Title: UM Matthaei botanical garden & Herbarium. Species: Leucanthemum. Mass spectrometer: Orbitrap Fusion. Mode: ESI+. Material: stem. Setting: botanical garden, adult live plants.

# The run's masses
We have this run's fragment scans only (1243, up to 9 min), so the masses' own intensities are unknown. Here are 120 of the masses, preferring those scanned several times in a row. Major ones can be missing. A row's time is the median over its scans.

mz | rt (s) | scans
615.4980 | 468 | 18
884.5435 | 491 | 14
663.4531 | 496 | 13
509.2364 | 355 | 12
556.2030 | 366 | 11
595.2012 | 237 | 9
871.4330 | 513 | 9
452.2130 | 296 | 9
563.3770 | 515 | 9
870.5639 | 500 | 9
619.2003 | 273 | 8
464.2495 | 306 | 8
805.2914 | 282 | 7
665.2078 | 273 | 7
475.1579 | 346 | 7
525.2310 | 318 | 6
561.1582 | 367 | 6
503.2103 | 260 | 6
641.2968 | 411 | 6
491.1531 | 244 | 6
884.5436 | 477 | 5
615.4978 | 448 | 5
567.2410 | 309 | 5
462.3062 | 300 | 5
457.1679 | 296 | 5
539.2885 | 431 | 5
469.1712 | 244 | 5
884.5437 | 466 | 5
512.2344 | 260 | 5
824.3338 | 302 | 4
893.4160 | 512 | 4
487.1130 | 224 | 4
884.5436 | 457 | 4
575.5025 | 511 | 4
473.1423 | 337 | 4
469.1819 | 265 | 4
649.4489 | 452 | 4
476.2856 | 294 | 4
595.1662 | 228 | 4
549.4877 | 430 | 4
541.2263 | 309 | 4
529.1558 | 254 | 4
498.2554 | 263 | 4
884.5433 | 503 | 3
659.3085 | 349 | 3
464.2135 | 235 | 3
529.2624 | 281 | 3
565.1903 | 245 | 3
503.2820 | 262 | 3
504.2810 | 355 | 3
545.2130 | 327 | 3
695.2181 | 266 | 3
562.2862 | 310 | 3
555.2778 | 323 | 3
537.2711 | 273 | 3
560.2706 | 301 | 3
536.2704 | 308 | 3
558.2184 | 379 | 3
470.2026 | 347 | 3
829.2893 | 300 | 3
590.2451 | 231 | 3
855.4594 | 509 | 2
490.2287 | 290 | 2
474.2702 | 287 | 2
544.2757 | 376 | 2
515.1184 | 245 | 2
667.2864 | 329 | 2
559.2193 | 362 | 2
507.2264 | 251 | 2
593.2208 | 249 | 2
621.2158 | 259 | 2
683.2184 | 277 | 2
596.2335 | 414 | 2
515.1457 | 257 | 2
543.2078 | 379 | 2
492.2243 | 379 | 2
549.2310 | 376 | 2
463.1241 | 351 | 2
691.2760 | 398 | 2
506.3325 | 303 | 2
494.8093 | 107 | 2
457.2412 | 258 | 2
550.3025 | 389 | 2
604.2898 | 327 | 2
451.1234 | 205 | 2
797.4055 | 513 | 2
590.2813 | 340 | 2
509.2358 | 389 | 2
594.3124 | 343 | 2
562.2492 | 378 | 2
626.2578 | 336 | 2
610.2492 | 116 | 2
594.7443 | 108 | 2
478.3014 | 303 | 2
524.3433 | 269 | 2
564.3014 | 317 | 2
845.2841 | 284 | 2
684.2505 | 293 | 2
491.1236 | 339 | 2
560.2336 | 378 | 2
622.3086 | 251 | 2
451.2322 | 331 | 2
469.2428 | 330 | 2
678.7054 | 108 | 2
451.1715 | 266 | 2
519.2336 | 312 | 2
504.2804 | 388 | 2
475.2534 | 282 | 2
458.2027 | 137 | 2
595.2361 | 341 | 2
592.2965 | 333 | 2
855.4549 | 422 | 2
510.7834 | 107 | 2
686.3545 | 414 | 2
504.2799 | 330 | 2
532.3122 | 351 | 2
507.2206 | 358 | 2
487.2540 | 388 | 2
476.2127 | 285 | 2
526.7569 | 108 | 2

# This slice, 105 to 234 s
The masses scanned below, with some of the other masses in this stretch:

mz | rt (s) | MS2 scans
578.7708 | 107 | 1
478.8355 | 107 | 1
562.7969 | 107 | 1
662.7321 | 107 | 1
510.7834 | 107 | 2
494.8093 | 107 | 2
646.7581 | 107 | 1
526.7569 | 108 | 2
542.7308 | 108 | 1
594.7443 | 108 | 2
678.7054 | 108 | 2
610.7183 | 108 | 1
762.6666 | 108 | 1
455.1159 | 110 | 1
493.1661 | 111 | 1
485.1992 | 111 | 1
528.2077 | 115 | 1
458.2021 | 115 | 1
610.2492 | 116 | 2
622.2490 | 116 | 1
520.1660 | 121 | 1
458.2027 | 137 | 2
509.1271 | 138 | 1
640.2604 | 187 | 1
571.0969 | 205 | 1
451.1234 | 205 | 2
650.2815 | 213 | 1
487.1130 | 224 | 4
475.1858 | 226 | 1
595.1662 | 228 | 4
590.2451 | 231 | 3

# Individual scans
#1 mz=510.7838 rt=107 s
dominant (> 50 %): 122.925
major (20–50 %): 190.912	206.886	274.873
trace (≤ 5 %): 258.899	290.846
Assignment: Reads as inorganic or metal-containing ion.

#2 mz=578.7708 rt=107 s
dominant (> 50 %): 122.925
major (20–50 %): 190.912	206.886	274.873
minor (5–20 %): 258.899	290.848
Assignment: Reads as inorganic or metal-containing ion.

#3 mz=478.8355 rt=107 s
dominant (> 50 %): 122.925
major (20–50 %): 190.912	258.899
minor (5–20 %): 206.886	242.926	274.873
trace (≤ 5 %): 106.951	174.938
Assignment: Reads as inorganic or metal-containing ion.

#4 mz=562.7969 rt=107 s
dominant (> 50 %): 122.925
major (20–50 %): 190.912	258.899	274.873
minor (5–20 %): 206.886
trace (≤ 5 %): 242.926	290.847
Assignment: Reads as inorganic or metal-containing ion.

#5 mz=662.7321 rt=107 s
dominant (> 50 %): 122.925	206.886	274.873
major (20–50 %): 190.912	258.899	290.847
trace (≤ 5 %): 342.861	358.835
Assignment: Reads as inorganic or metal-containing ion.

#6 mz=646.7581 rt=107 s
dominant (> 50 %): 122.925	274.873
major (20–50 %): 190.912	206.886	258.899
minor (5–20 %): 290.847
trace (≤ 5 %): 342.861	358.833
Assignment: Reads as inorganic or metal-containing ion.

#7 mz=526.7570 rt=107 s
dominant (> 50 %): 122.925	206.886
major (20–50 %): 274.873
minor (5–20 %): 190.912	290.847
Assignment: Reads as inorganic or metal-containing ion.

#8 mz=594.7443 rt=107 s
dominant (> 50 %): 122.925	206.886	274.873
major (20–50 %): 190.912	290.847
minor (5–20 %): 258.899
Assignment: Reads as inorganic or metal-containing ion.

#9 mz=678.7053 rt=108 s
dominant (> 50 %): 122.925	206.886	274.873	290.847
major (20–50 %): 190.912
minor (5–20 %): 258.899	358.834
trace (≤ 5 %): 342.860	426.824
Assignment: Reads as inorganic or metal-containing ion.

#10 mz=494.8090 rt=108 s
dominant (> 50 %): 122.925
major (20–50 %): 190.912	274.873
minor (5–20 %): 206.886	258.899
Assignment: Reads as inorganic or metal-containing ion.

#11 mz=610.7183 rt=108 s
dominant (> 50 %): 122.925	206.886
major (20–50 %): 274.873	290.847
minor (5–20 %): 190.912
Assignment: Reads as inorganic or metal-containing ion.

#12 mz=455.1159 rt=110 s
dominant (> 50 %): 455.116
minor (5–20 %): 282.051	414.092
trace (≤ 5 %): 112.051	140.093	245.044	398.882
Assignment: Composition C18H24NaO12+; not identified further. Another ion of the same compound would help confirm this.

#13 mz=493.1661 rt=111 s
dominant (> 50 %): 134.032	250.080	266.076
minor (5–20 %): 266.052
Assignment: Formula candidates: C19H29N2O13+, score 0.33.

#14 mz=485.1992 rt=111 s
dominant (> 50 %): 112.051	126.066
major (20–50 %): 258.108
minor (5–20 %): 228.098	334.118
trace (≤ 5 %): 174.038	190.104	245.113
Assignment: Composition C21H34NaO11+; not identified further. This scan alone may not settle the call.

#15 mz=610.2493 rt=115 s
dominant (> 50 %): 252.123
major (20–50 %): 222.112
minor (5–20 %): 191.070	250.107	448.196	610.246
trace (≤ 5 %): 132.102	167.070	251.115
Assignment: Tentative composition C29H40NO13+. Another ion of the same compound would help confirm this.
Fragment ions:
- 191.070 C11H11O3+
- 222.112 C12H16NO3+
- 250.107 C13H16NO4+
- 252.123 C13H18NO4+
- 448.196 C23H30NO8+
- 610.246 C29H40NO13+ precursor

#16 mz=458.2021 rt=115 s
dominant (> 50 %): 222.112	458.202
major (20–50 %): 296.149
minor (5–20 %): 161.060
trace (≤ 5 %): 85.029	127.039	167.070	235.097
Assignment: Tentative composition C21H32NO10+.
Fragment ions:
- 85.029 C4H5O2+
- 161.060 C10H9O2+
- 167.070 C9H11O3+
- 222.112 C12H16NO3+
- 296.149 C15H22NO5+
- 458.202 C21H32NO10+ precursor

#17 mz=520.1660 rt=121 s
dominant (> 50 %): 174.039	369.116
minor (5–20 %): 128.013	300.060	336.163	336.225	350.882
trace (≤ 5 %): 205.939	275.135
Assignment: Composition C21H30NO14+; not identified further. This scan alone may not settle the call.

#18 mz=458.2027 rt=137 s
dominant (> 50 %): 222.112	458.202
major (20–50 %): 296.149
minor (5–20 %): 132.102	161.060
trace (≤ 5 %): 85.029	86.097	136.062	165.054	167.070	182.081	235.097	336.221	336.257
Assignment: Tentative composition C21H32NO10+.
Fragment ions:
- 132.102 C6H14NO2+
- 161.060 C10H9O2+
- 167.070 C9H11O3+
- 222.112 C12H16NO3+
- 296.149 C15H22NO5+
- 458.202 C21H32NO10+ precursor

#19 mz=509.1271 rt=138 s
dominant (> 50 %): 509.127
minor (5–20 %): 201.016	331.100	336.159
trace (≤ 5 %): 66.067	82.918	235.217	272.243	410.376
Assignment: Tentative composition C21H26NaO13+.
Fragment ions:
- 201.016 C9H6NaO4+
- 331.100 C12H20NaO9+
- 336.159 C18H24O6+•
- 509.127 C21H26NaO13+ precursor
Structure candidates for C21H26O13 [M+Na]+, most likely first:
- 0.20 5,7-dihydroxychromone-7-O-rutinoside, CC1OC(OCC2OC(Oc3cc(O)c4c(=O)ccoc4c3)C(O)C(O)C2O)C(O)C(O)C1O
- 0.05 CC1OC(OC2C(Oc3cc(O)c4c(=O)ccoc4c3)OC(CO)C(O)C2O)C(O)C(O)C1O
- 0.75 something else

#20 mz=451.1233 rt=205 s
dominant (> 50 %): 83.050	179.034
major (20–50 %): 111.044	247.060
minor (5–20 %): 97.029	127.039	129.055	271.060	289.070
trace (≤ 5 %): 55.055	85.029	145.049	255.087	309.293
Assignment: Composition C21H23O11+; not identified further.
Fragment ions:
- 83.050 C5H7O+
- 97.029 C5H5O2+
- 111.044 C6H7O2+
- 127.039 C6H7O3+
- 129.055 C6H9O3+
- 179.034 C9H7O4+
- 247.060 C13H11O5+
- 271.060 C15H11O5+
- 289.070 C15H13O6+

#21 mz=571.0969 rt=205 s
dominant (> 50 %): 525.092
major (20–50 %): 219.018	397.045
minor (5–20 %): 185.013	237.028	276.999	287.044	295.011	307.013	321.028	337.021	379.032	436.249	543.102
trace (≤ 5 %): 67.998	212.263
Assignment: Mass differences fit CO to 543.102, CH2O2 to 525.092.

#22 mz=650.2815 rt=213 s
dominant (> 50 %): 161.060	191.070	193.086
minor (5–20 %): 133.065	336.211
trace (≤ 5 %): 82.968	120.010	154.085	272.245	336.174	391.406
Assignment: Tentative composition C29H46NO15+. The selected precursor is its M+2 isotope peak.

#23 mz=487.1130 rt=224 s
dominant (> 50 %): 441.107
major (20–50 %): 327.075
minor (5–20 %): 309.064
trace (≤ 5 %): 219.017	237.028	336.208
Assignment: Reads as metal adduct ion.

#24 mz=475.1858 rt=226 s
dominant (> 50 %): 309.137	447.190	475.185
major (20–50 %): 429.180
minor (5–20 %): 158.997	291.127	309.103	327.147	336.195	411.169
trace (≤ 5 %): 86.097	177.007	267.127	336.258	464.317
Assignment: Mass differences fit CO to 447.190, CH2O2 to 429.180, CH2O2 + H2O to 411.169.

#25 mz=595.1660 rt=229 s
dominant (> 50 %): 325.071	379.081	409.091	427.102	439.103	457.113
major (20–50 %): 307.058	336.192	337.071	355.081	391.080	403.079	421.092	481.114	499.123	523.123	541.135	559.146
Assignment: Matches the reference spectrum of Vicenin 2. Formula C27H30O15, ion [M+H]+, structure c1(=O)cc(-c2ccc(O)cc2)oc2c(C3OC(CO)C(O)C(O)C3O)c(O)c(C3OC(CO)C(O)C(O)C3O)c(O)c12. The isomer 5,7-dihydroxy-3-(4-hydroxyphenyl)-6,8-bis[3,4,5-trihydroxy-6-(hydroxymethyl)oxan-2-yl]chromen-4-one (O=c1c(-c2ccc(O)cc2)coc2c(C3OC(CO)C(O)C(O)C3O)c(O)c(C3OC(CO)C(O)C(O)C3O)c(O)c12) fits about as well. Belongs to Flavonoids.
Fragment ions:
- 325.071 C18H13O6+
- 337.071 C19H13O6+
- 355.081 C19H15O7+
- 427.102 C22H19O9+
- 457.113 C23H21O10+
- 481.114 C25H21O10+
- 499.123 C25H23O11+
- 523.123 C27H23O11+
- 541.135 C27H25O12+ (loss of 3 H2O)
- 559.146 C27H27O13+ (loss of 2 H2O)

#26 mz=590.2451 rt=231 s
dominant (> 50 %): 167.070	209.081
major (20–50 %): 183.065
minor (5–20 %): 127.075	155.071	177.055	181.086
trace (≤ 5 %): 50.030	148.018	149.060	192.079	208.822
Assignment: Likely formula C26H36O14 ([M+NH4]+, ion C26H40NO14+).
Fragment ions:
- 127.075 C7H11O2+
- 149.060 C9H9O2+
- 155.071 C8H11O3+
- 167.070 C9H11O3+
- 177.055 C10H9O3+
- 181.086 C10H13O3+
- 183.065 C9H11O4+
- 209.081 C11H13O4+
Structure candidates for C26H36O14 [M+NH4]+, most likely first:
- 0.11 COC(=O)C1=C(C)C(O)CC1C(CO)C(=O)OC1C2C=COC(OC3OC(CO)C(O)C(O)C3O)C2C2(C)OC12
- 0.06 COc1cc(C(OC2OC(CO)C(O)C(O)C2O)C(CO)Oc2c(OC)cc(CO)cc2OC)cc(OC)c1O (in silico)
- 0.03 COc1cc(C(O)C(CO)Oc2c(OC)cc(COC3OC(CO)C(O)C(O)C3O)cc2OC)cc(OC)c1O (in silico)
- 0.80 something else

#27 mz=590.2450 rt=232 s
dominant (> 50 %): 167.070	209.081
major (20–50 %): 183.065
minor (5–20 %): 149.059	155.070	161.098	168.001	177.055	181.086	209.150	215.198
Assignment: Likely formula C26H36O14 ([M+NH4]+, ion C26H40NO14+).
Fragment ions:
- 149.059 C9H9O2+
- 155.070 C8H11O3+
- 167.070 C9H11O3+
- 177.055 C10H9O3+
- 181.086 C10H13O3+
- 183.065 C9H11O4+
- 209.081 C11H13O4+
Structure candidates for C26H36O14 [M+NH4]+, most likely first:
- 0.11 COC(=O)C1=C(C)C(O)CC1C(CO)C(=O)OC1C2C=COC(OC3OC(CO)C(O)C(O)C3O)C2C2(C)OC12
- 0.06 COc1cc(C(OC2OC(CO)C(O)C(O)C2O)C(CO)Oc2c(OC)cc(CO)cc2OC)cc(OC)c1O (in silico)
- 0.03 COc1cc(C(O)C(CO)Oc2c(OC)cc(COC3OC(CO)C(O)C(O)C3O)cc2OC)cc(OC)c1O (in silico)
- 0.80 something else

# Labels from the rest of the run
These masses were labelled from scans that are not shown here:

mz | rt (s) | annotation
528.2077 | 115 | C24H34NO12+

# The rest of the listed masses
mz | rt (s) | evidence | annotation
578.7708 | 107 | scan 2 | probably an inorganic or metal-containing ion
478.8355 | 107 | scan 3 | probably an inorganic or metal-containing ion
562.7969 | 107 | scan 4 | probably an inorganic or metal-containing ion
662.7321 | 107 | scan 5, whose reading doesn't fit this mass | unassigned
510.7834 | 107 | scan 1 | probably an inorganic or metal-containing ion
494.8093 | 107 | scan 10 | probably an inorganic or metal-containing ion
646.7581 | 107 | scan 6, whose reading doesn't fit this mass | unassigned
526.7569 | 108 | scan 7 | probably an inorganic or metal-containing ion
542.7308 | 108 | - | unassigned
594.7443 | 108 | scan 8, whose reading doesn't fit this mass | unassigned
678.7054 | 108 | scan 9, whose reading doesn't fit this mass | unassigned
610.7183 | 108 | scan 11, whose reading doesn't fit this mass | unassigned
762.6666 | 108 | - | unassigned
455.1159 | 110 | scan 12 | probably C18H24NaO12+
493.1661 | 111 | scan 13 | unassigned
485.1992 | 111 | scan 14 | probably C21H34NaO11+
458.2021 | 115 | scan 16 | tentatively C21H32NO10+
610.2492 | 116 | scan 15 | tentatively C29H40NO13+
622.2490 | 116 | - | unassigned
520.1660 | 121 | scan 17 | probably C21H30NO14+
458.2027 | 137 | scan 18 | tentatively C21H32NO10+
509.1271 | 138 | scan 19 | tentatively C21H26NaO13+
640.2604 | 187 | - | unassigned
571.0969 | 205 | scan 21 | unassigned
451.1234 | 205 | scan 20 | C21H23O11+
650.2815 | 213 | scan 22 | perhaps an isotope peak of C29H46NO15+
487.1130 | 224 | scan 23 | probably a metal adduct ion
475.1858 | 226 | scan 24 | unassigned
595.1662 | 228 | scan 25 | putatively Vicenin 2 or an isomer, C27H30O15 [M+H]+
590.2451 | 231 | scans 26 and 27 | probably C26H36O14 [M+NH4]+